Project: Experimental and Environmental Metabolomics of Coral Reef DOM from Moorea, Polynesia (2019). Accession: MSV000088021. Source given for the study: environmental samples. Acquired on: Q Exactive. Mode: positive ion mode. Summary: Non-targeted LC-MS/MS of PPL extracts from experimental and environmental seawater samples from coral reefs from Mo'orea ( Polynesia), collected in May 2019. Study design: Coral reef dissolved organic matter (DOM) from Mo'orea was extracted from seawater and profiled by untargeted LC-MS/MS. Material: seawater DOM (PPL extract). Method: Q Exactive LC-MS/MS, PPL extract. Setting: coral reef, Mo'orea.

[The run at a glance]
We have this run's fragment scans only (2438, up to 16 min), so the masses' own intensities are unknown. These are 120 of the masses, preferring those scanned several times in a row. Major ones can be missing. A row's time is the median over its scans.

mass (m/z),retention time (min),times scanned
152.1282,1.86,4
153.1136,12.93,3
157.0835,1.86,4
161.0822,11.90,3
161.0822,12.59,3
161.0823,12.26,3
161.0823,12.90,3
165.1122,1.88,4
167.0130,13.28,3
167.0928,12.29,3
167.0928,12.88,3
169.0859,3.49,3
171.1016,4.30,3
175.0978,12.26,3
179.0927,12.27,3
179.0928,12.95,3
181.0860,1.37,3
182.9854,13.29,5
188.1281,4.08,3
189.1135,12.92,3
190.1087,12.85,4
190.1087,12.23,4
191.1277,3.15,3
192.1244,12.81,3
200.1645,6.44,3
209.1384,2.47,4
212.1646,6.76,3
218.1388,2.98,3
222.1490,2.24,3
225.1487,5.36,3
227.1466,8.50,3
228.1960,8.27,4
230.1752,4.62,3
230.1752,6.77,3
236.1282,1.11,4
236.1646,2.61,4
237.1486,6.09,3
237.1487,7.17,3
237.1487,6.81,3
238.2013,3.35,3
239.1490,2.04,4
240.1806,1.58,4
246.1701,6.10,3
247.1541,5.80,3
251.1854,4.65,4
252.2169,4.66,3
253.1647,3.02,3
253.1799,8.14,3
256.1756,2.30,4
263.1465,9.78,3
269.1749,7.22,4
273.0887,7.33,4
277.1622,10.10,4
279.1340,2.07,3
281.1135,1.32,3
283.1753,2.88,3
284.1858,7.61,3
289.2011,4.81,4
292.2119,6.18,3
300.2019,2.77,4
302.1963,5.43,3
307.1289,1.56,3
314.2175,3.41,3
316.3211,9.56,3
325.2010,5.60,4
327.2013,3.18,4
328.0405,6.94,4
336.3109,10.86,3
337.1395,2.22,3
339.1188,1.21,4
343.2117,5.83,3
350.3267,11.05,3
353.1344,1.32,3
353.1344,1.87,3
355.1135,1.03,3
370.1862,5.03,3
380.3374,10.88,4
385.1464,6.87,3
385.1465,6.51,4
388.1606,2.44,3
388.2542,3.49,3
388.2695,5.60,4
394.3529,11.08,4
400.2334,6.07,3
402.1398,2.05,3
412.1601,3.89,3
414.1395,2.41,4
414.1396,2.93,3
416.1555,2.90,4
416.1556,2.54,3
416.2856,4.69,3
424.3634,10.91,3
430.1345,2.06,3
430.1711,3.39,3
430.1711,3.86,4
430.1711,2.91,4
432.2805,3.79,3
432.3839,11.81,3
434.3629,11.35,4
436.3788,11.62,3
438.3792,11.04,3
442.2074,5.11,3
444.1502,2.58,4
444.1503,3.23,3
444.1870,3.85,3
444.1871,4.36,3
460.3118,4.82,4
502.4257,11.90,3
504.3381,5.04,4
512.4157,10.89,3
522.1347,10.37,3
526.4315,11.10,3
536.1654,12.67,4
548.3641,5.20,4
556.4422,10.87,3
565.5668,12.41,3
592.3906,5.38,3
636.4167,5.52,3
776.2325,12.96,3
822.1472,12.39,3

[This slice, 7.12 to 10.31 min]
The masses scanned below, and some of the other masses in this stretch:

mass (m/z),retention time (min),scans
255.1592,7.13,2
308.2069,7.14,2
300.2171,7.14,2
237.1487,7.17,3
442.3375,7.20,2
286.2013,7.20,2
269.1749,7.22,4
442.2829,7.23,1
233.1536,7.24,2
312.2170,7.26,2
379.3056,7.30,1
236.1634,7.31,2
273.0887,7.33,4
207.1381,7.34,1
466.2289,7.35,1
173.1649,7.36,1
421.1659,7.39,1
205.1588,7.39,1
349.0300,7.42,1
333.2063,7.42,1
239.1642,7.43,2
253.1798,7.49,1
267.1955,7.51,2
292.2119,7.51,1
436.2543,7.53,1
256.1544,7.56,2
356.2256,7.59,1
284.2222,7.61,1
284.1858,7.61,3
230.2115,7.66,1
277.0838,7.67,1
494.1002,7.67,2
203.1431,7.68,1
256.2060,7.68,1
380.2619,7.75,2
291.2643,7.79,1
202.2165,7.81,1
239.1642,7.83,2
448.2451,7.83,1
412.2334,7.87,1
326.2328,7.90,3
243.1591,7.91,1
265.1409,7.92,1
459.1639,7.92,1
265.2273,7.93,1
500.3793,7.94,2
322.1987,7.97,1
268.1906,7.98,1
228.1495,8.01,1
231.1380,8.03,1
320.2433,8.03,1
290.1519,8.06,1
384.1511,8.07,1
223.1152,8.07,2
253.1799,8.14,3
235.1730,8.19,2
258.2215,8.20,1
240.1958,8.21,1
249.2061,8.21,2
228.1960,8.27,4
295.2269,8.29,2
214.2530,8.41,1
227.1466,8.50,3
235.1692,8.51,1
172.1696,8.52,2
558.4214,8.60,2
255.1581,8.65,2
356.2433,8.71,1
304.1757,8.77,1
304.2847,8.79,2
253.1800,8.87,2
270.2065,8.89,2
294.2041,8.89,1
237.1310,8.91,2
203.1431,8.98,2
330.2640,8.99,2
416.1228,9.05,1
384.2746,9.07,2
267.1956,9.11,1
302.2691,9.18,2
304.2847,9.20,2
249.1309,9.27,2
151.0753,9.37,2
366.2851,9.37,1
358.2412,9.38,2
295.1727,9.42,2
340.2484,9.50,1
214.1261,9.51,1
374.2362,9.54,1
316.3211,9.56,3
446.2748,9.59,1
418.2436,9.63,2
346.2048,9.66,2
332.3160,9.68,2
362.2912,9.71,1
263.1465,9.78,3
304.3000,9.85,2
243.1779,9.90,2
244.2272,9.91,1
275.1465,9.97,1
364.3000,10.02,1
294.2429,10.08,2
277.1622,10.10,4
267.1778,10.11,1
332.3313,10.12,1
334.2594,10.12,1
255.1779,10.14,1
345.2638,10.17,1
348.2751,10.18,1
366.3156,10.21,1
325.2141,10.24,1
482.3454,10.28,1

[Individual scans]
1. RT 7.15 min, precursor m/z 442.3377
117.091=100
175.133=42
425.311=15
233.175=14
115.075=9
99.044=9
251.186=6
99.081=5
Likely PPG (7), CC(O)COC(C)COC(C)COC(C)COC(C)COC(C)COC(C)CO (C21H44O8, [M+NH4]+). Class: Organooxygen compounds.
Ranked candidates for C21H44O8 [M+NH4]+: PPG (7), CC(O)COC(C)COC(C)COC(C)COC(C)COC(C)COC(C)CO: 76% | CC(O)COCC(C)OCC(C)OCC(C)OCC(C)OCC(C)OCC(C)O: 4% | not listed: 20%
Peak formulas, by exact mass: m/z 99.044 C5H7O2+ | m/z 99.081 C6H11O+ | m/z 115.075 C6H11O2+ | m/z 117.091 C6H13O2+ | m/z 175.133 C9H19O3+ | m/z 233.175 C12H25O4+ | m/z 251.186 C12H27O5+ (C9H21NO3 lost) | m/z 425.311 C21H45O8+ (NH3 lost)

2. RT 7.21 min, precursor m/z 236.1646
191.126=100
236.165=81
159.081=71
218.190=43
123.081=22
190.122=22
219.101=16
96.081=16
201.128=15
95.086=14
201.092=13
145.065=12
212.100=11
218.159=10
Composition C14H22NO2+; not identified further.

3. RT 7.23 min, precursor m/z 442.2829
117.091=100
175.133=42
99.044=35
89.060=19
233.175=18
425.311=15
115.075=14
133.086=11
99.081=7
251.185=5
Low-mass fragments fit 133.086 C6H13O3+, 117.091 C6H13O2+, 115.075 C6H11O2+, 99.081 C6H11O+, 99.044 C5H7O2+, 89.060 C4H9O2+. Commonly read as 89.060 (polyethylene glycol unit), though other structures fit. Formula: undetermined. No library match.

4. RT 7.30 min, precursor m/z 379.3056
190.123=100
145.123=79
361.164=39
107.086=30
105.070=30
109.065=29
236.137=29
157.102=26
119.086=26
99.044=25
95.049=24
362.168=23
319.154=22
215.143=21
Ion formula probably C20H43O6+. The call may need more than this one scan.
Ranked candidates for C20H42O6 [M+H]+: 2-[2-[2-[2-(2-decoxyethoxy)ethoxy]ethoxy]ethoxy]ethanol, CCCCCCCCCCOCCOCCOCCOCCOCCO: 24% | not listed: 76%
Peak formulas, by exact mass: m/z 95.049 C6H7O+ | m/z 99.044 C5H7O2+ | m/z 105.070 C8H9+ | m/z 107.086 C8H11+ | m/z 109.065 C7H9O+ | m/z 119.086 C9H11+ | m/z 145.123 C8H17O2+ | m/z 157.102 C12H13+

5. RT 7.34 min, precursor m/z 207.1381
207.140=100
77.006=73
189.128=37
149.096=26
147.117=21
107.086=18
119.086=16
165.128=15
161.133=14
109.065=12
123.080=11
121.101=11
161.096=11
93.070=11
Mass differences fit H2O to 189.128, C2H2O to 165.128, CH2O2 to 161.133, C2H4O2 to 147.117. Low-mass fragments fit 165.128 C11H17O+, 161.133 C12H17+, 149.096 C10H13O+, 147.117 C11H15+, 123.080 C8H11O+, 121.101 C9H13+, 119.086 C9H11+, 109.065 C7H9O+, 107.086 C8H11+, 93.070 C7H9+. Formula: undetermined. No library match.

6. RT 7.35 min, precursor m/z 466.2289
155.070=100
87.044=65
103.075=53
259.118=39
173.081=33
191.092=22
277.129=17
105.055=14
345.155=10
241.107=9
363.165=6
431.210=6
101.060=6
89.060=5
Tentatively CC(O)CC(=O)OC(C)CC(=O)OC(C)CC(=O)OC(C)CC(=O)OC(C)CC(=O)O or a related isomer (C20H32O11, [M+NH4]+).
Ranked candidates for C20H32O11 [M+NH4]+: CC(O)CC(=O)OC(C)CC(=O)OC(C)CC(=O)OC(C)CC(=O)OC(C)CC(=O)O: 27% | not listed: 73%
Peak formulas, by exact mass: m/z 87.044 C4H7O2+ | m/z 89.060 C4H9O2+ | m/z 101.060 C5H9O2+ | m/z 103.075 C5H11O2+ | m/z 105.055 C4H9O3+ | m/z 155.070 C8H11O3+ | m/z 173.081 C8H13O4+ | m/z 191.092 C8H15O5+ | m/z 241.107 C12H17O5+ | m/z 259.118 C12H19O6+ | m/z 277.129 C12H21O7+ (C8H15NO4 lost) | m/z 345.155 C16H25O8+ (C4H11NO3 lost) | m/z 363.165 C16H27O9+ (C4H9NO2 lost)

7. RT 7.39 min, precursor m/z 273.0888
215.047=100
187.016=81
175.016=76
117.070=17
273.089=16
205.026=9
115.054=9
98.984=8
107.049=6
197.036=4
Ion formula probably C12H18O5P+.
Peak formulas, by exact mass: m/z 98.984 H4O4P+ (C12H14O lost) | m/z 107.049 C7H7O+ (C5H11O4P lost) | m/z 115.054 C9H7+ | m/z 117.070 C9H9+ (C3H9O5P lost) | m/z 175.016 C6H8O4P+ (C6H10O lost) | m/z 187.016 C7H8O4P+ (C5H10O lost) | m/z 197.036 C9H10O3P+ (C3H8O2 lost) | m/z 205.026 C7H10O5P+ (C5H8 lost) | m/z 215.047 C9H12O4P+ (C3H6O lost) | m/z 273.089 C12H18O5P+ precursor

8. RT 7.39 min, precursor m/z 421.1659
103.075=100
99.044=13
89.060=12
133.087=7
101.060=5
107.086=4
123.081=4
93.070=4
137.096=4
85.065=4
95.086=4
Low-mass fragments fit 103.075 C5H11O2+, 101.060 C5H9O2+, 99.044 C5H7O2+, 89.060 C4H9O2+. Tentative formulas, best first: C26H21N4O2+ 0.46; C25H25O6+ 0.10. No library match.

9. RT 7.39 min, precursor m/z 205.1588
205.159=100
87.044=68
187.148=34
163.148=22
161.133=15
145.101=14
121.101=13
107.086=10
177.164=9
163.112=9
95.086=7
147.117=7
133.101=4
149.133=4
Composition C14H21O+; not identified further.
Peak formulas, by exact mass: m/z 95.086 C7H11+ (C7H10O lost) | m/z 107.086 C8H11+ (C6H10O lost) | m/z 121.101 C9H13+ (C5H8O lost) | m/z 133.101 C10H13+ (C4H8O lost) | m/z 145.101 C11H13+ (C3H8O lost) | m/z 147.117 C11H15+ (C3H6O lost) | m/z 149.133 C11H17+ (C3H4O lost) | m/z 161.133 C12H17+ (C2H4O lost) | m/z 163.112 C11H15O+ (C3H6 lost) | m/z 163.148 C12H19+ (C2H2O lost) | m/z 177.164 C13H21+ (CO lost) | m/z 187.148 C14H19+ (H2O lost) | m/z 205.159 C14H21O+ precursor

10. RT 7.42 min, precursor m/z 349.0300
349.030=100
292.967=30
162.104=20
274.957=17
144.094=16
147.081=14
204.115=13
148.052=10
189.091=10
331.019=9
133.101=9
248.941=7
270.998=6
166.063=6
Mass differences fit H2O to 331.019, C4H8 to 292.967. Low-mass fragments fit 133.101 C10H13+. Tentative formulas, best first: C17H14ClO4S+ 0.23. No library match.

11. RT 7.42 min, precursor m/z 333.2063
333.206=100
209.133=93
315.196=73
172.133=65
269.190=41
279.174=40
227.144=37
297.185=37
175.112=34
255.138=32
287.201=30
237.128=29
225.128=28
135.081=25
Composition C20H29O4+; not identified further.
Peak formulas, by exact mass: m/z 135.081 C9H11O+ (C11H18O3 lost) | m/z 175.112 C12H15O+ (C8H14O3 lost) | m/z 227.144 C16H19O+ (C4H10O3 lost) | m/z 237.128 C17H17O+ | m/z 255.138 C17H19O2+ | m/z 269.190 C19H25O+ (CH2O2 + H2O lost) | m/z 279.174 C20H23O+ (3 H2O lost) | m/z 287.201 C19H27O2+ (CH2O2 lost) | m/z 297.185 C20H25O2+ (2 H2O lost) | m/z 315.196 C20H27O3+ (H2O lost) | m/z 333.206 C20H29O4+ precursor

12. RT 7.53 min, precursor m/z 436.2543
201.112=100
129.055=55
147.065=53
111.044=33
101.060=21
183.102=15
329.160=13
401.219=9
Tentatively (AA-BD)2 linear, O=C(O)CCCCC(=O)OCCCCOC(=O)CCCCC(=O)OCCCCO (C20H34O9, [M+NH4]+). Class: Hydroxy acids and derivatives.
Ranked candidates for C20H34O9 [M+NH4]+: (AA-BD)2 linear, O=C(O)CCCCC(=O)OCCCCOC(=O)CCCCC(=O)OCCCCO: 63% | not listed: 37%
Peak formulas, by exact mass: m/z 101.060 C5H9O2+ | m/z 111.044 C6H7O2+ | m/z 129.055 C6H9O3+ | m/z 147.065 C6H11O4+ | m/z 183.102 C10H15O3+ | m/z 201.112 C10H17O4+

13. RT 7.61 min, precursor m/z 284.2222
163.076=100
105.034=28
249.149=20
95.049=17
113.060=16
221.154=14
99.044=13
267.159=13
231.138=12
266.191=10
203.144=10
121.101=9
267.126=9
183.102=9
Likely formula C16H26O3 ([M+NH4]+, ion C16H30NO3+).

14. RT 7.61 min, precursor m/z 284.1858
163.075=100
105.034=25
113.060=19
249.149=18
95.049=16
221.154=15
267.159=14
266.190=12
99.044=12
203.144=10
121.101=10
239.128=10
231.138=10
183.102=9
Likely formula C15H22O4 ([M+NH4]+, ion C15H26NO4+).
Peak formulas, by exact mass: m/z 95.049 C6H7O+ (C9H19NO3 lost) | m/z 99.044 C5H7O2+ (C10H19NO2 lost) | m/z 105.034 C7H5O+ | m/z 113.060 C6H9O2+ (C9H17NO2 lost) | m/z 121.101 C9H13+ (C6H13NO4 lost) | m/z 183.102 C10H15O3+ (C5H11NO lost) | m/z 203.144 C14H19O+ | m/z 221.154 C14H21O2+ (CH5NO2 lost) | m/z 231.138 C15H19O2+ (2 H2O + NH3 lost) | m/z 239.128 C13H19O4+ (C2H7N lost) | m/z 249.149 C15H21O3+ (H2O + NH3 lost) | m/z 267.159 C15H23O4+ (NH3 lost)

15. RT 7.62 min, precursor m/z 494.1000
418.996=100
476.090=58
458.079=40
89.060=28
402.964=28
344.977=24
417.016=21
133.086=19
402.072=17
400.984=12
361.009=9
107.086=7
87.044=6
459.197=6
Mass differences fit H2O to 476.090, 2 H2O to 458.079. Low-mass fragments fit 133.086 C6H13O3+, 107.086 C8H11+, 89.060 C4H9O2+, 87.044 C4H7O2+. Commonly read as 133.086 (polyethylene glycol unit), 89.060 (polyethylene glycol unit), though other structures fit. Formula: undetermined. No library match.

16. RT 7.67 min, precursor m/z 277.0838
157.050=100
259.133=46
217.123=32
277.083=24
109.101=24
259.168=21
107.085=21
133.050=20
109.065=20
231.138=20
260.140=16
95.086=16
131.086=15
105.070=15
Low-mass fragments fit 157.050 C7H9O4+, 133.050 C5H9O4+, 131.086 C10H11+, 109.101 C8H13+, 109.065 C7H9O+, 107.085 C8H11+, 105.070 C8H9+, 95.086 C7H11+. Formula: undetermined. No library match.

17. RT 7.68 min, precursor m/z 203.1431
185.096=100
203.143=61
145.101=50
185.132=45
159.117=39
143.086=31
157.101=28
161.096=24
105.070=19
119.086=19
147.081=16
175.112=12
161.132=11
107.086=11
Composition C14H19O+; not identified further.
Peak formulas, by exact mass: m/z 105.070 C8H9+ (C6H10O lost) | m/z 107.086 C8H11+ (C6H8O lost) | m/z 119.086 C9H11+ (C5H8O lost) | m/z 143.086 C11H11+ (C3H8O lost) | m/z 145.101 C11H13+ (C3H6O lost) | m/z 147.081 C10H11O+ (C4H8 lost) | m/z 157.101 C12H13+ (C2H6O lost) | m/z 159.117 C12H15+ (C2H4O lost) | m/z 161.096 C11H13O+ (C3H6 lost) | m/z 161.132 C12H17+ (C2H2O lost) | m/z 175.112 C12H15O+ (C2H4 lost) | m/z 185.132 C14H17+ (H2O lost) | m/z 203.143 C14H19O+ precursor

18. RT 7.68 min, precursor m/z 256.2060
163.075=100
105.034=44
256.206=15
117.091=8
Ion formula probably C18H26N+. May be an in-source fragment. Much of the strong signal is not assigned to this ion.

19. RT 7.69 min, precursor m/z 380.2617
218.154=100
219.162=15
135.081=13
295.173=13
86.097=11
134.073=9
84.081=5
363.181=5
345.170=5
Low-mass fragments fit 135.081 C9H11O+, 86.097 C5H12N+. Tentative formulas, best first: C22H38NO2S+ 0.20. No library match.

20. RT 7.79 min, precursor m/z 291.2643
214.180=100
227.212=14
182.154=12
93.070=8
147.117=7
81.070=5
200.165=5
Low-mass fragments fit 81.070 C6H9+. Tentative formulas, best first: C15H35N2O3+ 0.10. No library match.

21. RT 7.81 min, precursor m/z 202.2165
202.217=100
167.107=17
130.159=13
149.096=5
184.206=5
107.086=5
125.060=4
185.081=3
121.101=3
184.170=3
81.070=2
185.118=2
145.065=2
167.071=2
Mass differences fit H2O to 184.206. Low-mass fragments fit 130.159 C8H20N+. Formula: undetermined. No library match.

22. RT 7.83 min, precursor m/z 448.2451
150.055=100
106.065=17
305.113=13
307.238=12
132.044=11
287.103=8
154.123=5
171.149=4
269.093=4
Ion formula probably C23H34N3O6+.
Ranked candidates for C23H30N2O6 [M+NH4]+: O=C(Nc1ccc(Cc2ccc(NC(=O)OCCCCO)cc2)cc1)OCCCCO: 14% | not listed: 86%
Peak formulas, by exact mass: m/z 106.065 C7H8N+ | m/z 132.044 C8H6NO+ | m/z 150.055 C8H8NO2+ | m/z 154.123 C9H16NO+ | m/z 171.149 C9H19N2O+ | m/z 287.103 C15H15N2O4+ (C8H19NO2 lost) | m/z 305.113 C15H17N2O5+ (C8H17NO lost) | m/z 307.238 C18H31N2O2+ (C5H3NO4 lost)

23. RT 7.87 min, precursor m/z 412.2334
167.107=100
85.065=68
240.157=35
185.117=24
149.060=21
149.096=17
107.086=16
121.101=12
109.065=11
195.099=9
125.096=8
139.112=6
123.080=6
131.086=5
Likely formula C21H30O7 ([M+NH4]+, ion C21H34NO7+).
Peak formulas, by exact mass: m/z 85.065 C5H9O+ | m/z 107.086 C8H11+ | m/z 109.065 C7H9O+ | m/z 121.101 C9H13+ | m/z 123.080 C8H11O+ | m/z 125.096 C8H13O+ | m/z 131.086 C10H11+ | m/z 139.112 C9H15O+ | m/z 149.060 C9H9O2+ | m/z 149.096 C10H13O+ | m/z 167.107 C10H15O2+ | m/z 185.117 C10H17O3+

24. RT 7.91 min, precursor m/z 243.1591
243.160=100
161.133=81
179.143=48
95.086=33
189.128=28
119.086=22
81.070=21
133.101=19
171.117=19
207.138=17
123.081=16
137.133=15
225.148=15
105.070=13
A weak lead: FA 13:2;O2, C13H22O4, [M+H]+.
Peak formulas, by exact mass: m/z 81.070 C6H9+ (C7H14O4 lost) | m/z 95.086 C7H11+ (C6H12O4 lost) | m/z 105.070 C8H9+ | m/z 119.086 C9H11+ | m/z 123.081 C8H11O+ (C5H12O3 lost) | m/z 133.101 C10H13+ | m/z 137.133 C10H17+ (C3H6O4 lost) | m/z 161.133 C12H17+ | m/z 171.117 C13H15+ | m/z 179.143 C12H19O+ (CH2O2 + H2O lost) | m/z 189.128 C13H17O+ (3 H2O lost) | m/z 207.138 C13H19O2+ (2 H2O lost) | m/z 225.148 C13H21O3+ (H2O lost) | m/z 243.160 C13H23O4+ precursor

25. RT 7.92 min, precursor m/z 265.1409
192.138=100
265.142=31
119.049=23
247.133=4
Elutes with scan 24, and the two masses fit one molecule, C13H22O4, as [M+H]+ there and [M+Na]+ here. So this ion is probably C13H22NaO4+.

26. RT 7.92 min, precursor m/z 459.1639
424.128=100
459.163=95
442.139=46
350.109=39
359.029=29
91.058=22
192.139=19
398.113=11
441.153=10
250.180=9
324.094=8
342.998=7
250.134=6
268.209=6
Mass differences fit NH3 to 442.139, H2O to 441.153, H2O + NH3 to 424.128. Tentative formulas, best first: C16H31N2O11S+ 0.21. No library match.

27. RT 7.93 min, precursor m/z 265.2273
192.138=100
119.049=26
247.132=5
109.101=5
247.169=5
Ion formula probably C16H29N2O+. The call may need more than this one scan.
Peak formulas, by exact mass: m/z 109.101 C8H13+ (C8H16N2O lost) | m/z 119.049 C8H7O+ | m/z 192.138 C12H18NO+ (C4H11N lost)

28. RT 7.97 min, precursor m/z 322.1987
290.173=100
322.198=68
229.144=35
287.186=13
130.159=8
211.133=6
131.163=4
Ion formula probably C16H29NNaO4+.
Peak formulas, by exact mass: m/z 130.159 C8H20N+ (C8H9NaO4 lost) | m/z 211.133 C12H19O3+ (C4H10NNaO lost) | m/z 229.144 C12H21O4+ (C4H8NNa lost) | m/z 290.173 C15H25NNaO3+ (CH4O lost) | m/z 322.198 C16H29NNaO4+ precursor

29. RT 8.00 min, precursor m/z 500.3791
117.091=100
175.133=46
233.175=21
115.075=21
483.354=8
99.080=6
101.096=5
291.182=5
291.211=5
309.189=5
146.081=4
Likely PPG (8), CC(O)COC(C)COC(C)COC(C)COC(C)COC(C)COC(C)COC(C)CO (C24H50O9, [M+NH4]+).
Ranked candidates for C24H50O9 [M+NH4]+: PPG (8), CC(O)COC(C)COC(C)COC(C)COC(C)COC(C)COC(C)COC(C)CO: 75% | OCCCOCCCOCCCOCCCOCCCOCCCOCCCOCCCO: 5% | CC(O)COC(C)COC(C)COC(C)COCC(C)OCC(C)OCC(C)OCC(C)O: 4% | not listed: 16%
Peak formulas, by exact mass: m/z 99.080 C6H11O+ | m/z 101.096 C6H13O+ | m/z 115.075 C6H11O2+ | m/z 117.091 C6H13O2+ | m/z 175.133 C9H19O3+ | m/z 233.175 C12H25O4+ | m/z 483.354 C24H51O9+ (NH3 lost)

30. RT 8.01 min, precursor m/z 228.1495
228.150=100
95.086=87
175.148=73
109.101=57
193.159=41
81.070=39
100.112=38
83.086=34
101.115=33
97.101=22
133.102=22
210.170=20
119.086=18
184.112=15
Ion formula probably C14H18N3+.
Peak formulas, by exact mass: m/z 81.070 C6H9+ (C8H9N3 lost) | m/z 83.086 C6H11+ (C8H7N3 lost) | m/z 95.086 C7H11+ (C7H7N3 lost) | m/z 97.101 C7H13+ (C7H5N3 lost) | m/z 100.112 C6H14N+ (C8H4N2 lost) | m/z 109.101 C8H13+ (C6H5N3 lost) | m/z 119.086 C9H11+ (C5H7N3 lost) | m/z 133.102 C10H13+ (C4H5N3 lost) | m/z 184.112 C13H14N+ (CH4N2 lost) | m/z 228.150 C14H18N3+ precursor

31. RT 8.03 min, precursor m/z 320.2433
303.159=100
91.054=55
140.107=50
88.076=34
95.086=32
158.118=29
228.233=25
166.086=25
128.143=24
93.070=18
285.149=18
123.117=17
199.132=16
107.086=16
Ion formula probably C16H34NO5+. This ion alone may not settle the call.
Peak formulas, by exact mass: m/z 88.076 C4H10NO+ | m/z 91.054 C7H7+ | m/z 93.070 C7H9+ | m/z 95.086 C7H11+ | m/z 107.086 C8H11+ | m/z 123.117 C9H15+ | m/z 128.143 C8H18N+ (C8H16O5 lost) | m/z 140.107 C8H14NO+ | m/z 158.118 C8H16NO2+ (C8H18O3 lost) | m/z 166.086 C9H12NO2+ | m/z 228.233 C14H30NO+ (C2H4O4 lost)

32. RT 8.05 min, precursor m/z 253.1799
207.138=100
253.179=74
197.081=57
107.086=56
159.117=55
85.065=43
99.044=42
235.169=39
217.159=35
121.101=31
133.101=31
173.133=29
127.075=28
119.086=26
Likely formula C15H24O3 ([M+H]+, ion C15H25O3+).
Peak formulas, by exact mass: m/z 85.065 C5H9O+ (C10H16O2 lost) | m/z 99.044 C5H7O2+ (C10H18O lost) | m/z 107.086 C8H11+ (C7H14O3 lost) | m/z 119.086 C9H11+ (C6H14O3 lost) | m/z 121.101 C9H13+ (C6H12O3 lost) | m/z 127.075 C7H11O2+ (C8H14O lost) | m/z 133.101 C10H13+ (C5H12O3 lost) | m/z 159.117 C12H15+ | m/z 173.133 C13H17+ | m/z 207.138 C13H19O2+ (C2H6O lost) | m/z 217.159 C15H21O+ (2 H2O lost) | m/z 235.169 C15H23O2+ (H2O lost) | m/z 253.179 C15H25O3+ precursor

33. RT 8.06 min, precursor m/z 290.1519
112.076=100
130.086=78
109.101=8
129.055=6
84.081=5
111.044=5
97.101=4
Low-mass fragments fit 130.086 C6H12NO2+, 129.055 C6H9O3+, 112.076 C6H10NO+, 109.101 C8H13+. Formula: undetermined. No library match.

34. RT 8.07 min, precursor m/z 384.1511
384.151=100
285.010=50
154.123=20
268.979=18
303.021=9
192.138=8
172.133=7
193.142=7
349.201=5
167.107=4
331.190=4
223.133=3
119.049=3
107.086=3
Reads as siloxane background ion. This scan alone may not settle the call.

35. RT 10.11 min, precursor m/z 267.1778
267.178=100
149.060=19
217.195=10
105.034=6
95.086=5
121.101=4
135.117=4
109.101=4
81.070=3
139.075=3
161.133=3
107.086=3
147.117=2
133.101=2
Ion formula probably C16H27OS+. This scan alone may not settle the call.
Peak formulas, by exact mass: m/z 81.070 C6H9+ (C10H18OS lost) | m/z 95.086 C7H11+ (C9H16OS lost) | m/z 105.034 C7H5O+ | m/z 107.086 C8H11+ (C8H16OS lost) | m/z 109.101 C8H13+ (C8H14OS lost) | m/z 121.101 C9H13+ (C7H14OS lost) | m/z 133.101 C10H13+ (C6H14OS lost) | m/z 135.117 C10H15+ (C6H12OS lost) | m/z 147.117 C11H15+ (C5H12OS lost) | m/z 161.133 C12H17+ (C4H10OS lost) | m/z 217.195 C16H25+ (H2OS lost) | m/z 267.178 C16H27OS+ precursor

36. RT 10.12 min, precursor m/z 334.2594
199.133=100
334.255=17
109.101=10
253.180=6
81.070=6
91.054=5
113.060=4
Likely formula C17H32O5 ([M+NH4]+, ion C17H36NO5+). Much of the strong signal is not assigned to this ion.

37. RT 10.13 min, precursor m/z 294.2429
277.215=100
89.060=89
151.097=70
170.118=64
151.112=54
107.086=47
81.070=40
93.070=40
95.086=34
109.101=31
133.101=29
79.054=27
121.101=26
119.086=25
Composition C18H32NO2+; not identified further.
Peak formulas, by exact mass: m/z 79.054 C6H7+ | m/z 81.070 C6H9+ | m/z 93.070 C7H9+ | m/z 95.086 C7H11+ (C11H21NO2 lost) | m/z 107.086 C8H11+ (C10H21NO2 lost) | m/z 109.101 C8H13+ (C10H19NO2 lost) | m/z 119.086 C9H11+ (C9H21NO2 lost) | m/z 121.101 C9H13+ (C9H19NO2 lost) | m/z 133.101 C10H13+ (C8H19NO2 lost) | m/z 151.112 C10H15O+ (C8H17NO lost) | m/z 170.118 C9H16NO2+ (C9H16 lost)

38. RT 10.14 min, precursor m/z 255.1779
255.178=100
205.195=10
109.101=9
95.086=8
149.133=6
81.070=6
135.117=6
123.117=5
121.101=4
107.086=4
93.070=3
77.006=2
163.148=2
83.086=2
Ion formula probably C15H27OS+.
Peak formulas, by exact mass: m/z 77.006 C2H5OS+ (C13H22 lost) | m/z 81.070 C6H9+ (C9H18OS lost) | m/z 83.086 C6H11+ (C9H16OS lost) | m/z 93.070 C7H9+ (C8H18OS lost) | m/z 95.086 C7H11+ (C8H16OS lost) | m/z 107.086 C8H11+ (C7H16OS lost) | m/z 109.101 C8H13+ (C7H14OS lost) | m/z 121.101 C9H13+ (C6H14OS lost) | m/z 123.117 C9H15+ (C6H12OS lost) | m/z 135.117 C10H15+ (C5H12OS lost) | m/z 149.133 C11H17+ (C4H10OS lost) | m/z 163.148 C12H19+ (C3H8OS lost) | m/z 205.195 C15H25+ (H2OS lost) | m/z 255.178 C15H27OS+ precursor

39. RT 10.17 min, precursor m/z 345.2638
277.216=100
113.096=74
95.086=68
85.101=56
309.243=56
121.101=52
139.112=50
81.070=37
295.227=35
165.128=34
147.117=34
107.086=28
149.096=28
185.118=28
A weak lead: FA 18:1;O3 methyl ester, C19H36O5, [M+H]+.
Peak formulas, by exact mass: m/z 81.070 C6H9+ | m/z 85.101 C6H13+ | m/z 95.086 C7H11+ | m/z 107.086 C8H11+ | m/z 113.096 C7H13O+ | m/z 121.101 C9H13+ | m/z 139.112 C9H15O+ | m/z 147.117 C11H15+ | m/z 149.096 C10H13O+ | m/z 165.128 C11H17O+ | m/z 185.118 C10H17O3+ (C9H20O2 lost) | m/z 277.216 C18H29O2+ | m/z 295.227 C18H31O3+ | m/z 309.243 C19H33O3+ (2 H2O lost)

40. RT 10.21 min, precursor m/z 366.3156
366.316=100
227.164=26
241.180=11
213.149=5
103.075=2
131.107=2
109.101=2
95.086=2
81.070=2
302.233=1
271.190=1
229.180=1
Ion formula probably C26H40N+. This scan alone may not settle the call.

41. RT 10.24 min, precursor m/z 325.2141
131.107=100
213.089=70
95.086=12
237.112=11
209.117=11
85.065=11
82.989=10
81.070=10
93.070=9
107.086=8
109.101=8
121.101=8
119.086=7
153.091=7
Low-mass fragments fit 153.091 C9H13O2+, 131.107 C7H15O2+, 121.101 C9H13+, 119.086 C9H11+, 109.101 C8H13+, 107.086 C8H11+, 95.086 C7H11+, 93.070 C7H9+, 85.065 C5H9O+, 81.070 C6H9+. Tentative formulas, best first: C15H34O5P+ 0.10. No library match.

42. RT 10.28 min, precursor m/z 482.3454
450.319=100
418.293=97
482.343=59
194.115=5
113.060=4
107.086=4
Ion formula probably C25H49NNaO6+. This ion alone may not settle the call.
Peak formulas, by exact mass: m/z 107.086 C8H11+ | m/z 113.060 C6H9O2+ | m/z 194.115 C9H17NNaO2+ | m/z 450.319 C24H45NNaO5+ (CH4O lost) | m/z 482.343 C25H49NNaO6+ precursor

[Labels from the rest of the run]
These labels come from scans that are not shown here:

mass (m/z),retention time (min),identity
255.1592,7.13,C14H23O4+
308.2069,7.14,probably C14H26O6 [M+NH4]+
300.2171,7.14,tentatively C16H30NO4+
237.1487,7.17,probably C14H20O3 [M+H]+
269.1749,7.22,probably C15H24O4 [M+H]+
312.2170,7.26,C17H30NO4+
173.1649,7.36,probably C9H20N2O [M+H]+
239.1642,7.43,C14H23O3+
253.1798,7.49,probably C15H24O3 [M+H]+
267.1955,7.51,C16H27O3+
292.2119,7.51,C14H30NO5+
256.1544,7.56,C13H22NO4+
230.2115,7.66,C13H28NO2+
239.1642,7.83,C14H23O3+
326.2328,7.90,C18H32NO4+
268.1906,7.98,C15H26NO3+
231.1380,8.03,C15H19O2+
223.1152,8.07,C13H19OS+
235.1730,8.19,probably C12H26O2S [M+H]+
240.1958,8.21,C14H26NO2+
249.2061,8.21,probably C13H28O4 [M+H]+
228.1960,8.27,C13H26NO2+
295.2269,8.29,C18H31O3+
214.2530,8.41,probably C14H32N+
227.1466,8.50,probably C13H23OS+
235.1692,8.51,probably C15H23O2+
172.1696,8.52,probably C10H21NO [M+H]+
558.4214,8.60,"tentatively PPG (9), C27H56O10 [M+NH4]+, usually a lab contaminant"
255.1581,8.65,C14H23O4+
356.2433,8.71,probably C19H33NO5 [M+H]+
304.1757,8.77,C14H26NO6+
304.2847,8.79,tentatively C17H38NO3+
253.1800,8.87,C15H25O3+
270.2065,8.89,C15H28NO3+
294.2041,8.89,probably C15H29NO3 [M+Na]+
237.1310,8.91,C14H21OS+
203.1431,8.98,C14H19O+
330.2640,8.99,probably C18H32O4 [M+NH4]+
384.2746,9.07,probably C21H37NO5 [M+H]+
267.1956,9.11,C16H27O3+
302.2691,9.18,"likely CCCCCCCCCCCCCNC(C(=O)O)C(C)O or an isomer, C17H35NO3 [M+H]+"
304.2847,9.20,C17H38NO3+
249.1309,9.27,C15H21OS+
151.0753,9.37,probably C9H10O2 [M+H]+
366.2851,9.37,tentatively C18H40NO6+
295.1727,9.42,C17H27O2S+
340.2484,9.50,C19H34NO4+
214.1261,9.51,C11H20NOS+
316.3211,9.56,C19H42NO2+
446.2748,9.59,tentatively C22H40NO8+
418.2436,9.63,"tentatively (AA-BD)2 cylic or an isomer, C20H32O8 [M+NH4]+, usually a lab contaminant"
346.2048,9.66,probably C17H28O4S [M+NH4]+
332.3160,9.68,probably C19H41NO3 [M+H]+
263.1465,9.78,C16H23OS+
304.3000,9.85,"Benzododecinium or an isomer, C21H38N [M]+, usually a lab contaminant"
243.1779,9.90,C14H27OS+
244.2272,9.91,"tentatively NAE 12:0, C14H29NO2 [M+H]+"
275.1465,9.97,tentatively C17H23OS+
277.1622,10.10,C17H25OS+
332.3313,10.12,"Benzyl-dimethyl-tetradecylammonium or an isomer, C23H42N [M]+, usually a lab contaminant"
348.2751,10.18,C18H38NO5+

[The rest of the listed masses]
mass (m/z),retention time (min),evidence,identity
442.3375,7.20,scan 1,"likely PPG (7), C21H44O8 [M+NH4]+, usually a lab contaminant"
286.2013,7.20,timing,probably [M+NH4]+ of the molecule that gives 269.1749 (C15H24O4)
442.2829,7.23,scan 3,unassigned
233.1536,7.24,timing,probably [M+H-2H2O]+ of the molecule that gives 269.1749 (C15H24O4)
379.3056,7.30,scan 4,tentatively C20H43O6+
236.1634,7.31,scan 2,probably C14H22NO2+
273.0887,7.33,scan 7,tentatively C12H18O5P+
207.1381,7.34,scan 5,unassigned
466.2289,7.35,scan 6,"tentatively CC(O)CC(=O)OC(C)CC(=O)OC(C)CC(=O)OC(C)CC(=O)OC(C)CC(=O)O or an isomer, C20H32O11 [M+NH4]+"
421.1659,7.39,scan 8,unassigned
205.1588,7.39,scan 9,C14H21O+
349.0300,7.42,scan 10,unassigned
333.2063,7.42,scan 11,C20H29O4+
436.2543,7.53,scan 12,"tentatively (AA-BD)2 linear, C20H34O9 [M+NH4]+, usually a lab contaminant"
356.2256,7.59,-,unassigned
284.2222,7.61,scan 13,probably C16H26O3 [M+NH4]+
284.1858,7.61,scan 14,probably C15H22O4 [M+NH4]+
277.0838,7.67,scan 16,unassigned
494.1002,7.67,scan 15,unassigned
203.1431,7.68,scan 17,C14H19O+
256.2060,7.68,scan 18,tentatively C18H26N+ (the spectrum may be mixed)
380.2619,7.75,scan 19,unassigned
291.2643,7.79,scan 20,unassigned
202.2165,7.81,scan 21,unassigned
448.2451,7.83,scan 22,tentatively C23H34N3O6+
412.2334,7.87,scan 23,probably C21H30O7 [M+NH4]+
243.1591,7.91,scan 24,"tentatively FA 13:2;O2, C13H22O4 [M+H]+"
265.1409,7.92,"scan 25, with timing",probably [M+Na]+ of the molecule that gives 243.1591 (tentatively FA 13:2;O2)
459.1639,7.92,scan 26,unassigned
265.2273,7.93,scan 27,tentatively C16H29N2O+
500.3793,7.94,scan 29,"likely PPG (8), C24H50O9 [M+NH4]+, usually a lab contaminant"
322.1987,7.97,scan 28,tentatively C16H29NNaO4+
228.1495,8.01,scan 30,tentatively C14H18N3+
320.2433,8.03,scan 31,tentatively C16H34NO5+
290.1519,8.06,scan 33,unassigned
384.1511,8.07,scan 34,probably a siloxane background ion
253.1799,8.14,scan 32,probably C15H24O3 [M+H]+
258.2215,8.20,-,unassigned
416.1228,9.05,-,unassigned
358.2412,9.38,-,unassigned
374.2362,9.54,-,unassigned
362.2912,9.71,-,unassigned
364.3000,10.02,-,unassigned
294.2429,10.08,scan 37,C18H32NO2+
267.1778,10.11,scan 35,tentatively C16H27OS+
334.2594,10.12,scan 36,probably C17H32O5 [M+NH4]+ (the spectrum may be mixed)
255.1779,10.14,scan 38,tentatively C15H27OS+
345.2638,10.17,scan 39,"tentatively FA 18:1;O3 methyl ester, C19H36O5 [M+H]+"
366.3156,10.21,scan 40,tentatively C26H40N+
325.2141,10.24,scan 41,unassigned
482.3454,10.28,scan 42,tentatively C25H49NNaO6+

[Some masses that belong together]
- At 7.22 min, 3 masses probably come from one molecule, C15H24O4: 269.1749 [M+H]+, 286.2013 [M+NH4]+ and 233.1536 [M+H-2H2O]+.
- At 7.91 min, 2 masses probably come from one molecule, tentatively FA 13:2;O2 (C13H22O4): 243.1591 [M+H]+ and 265.1409 [M+Na]+.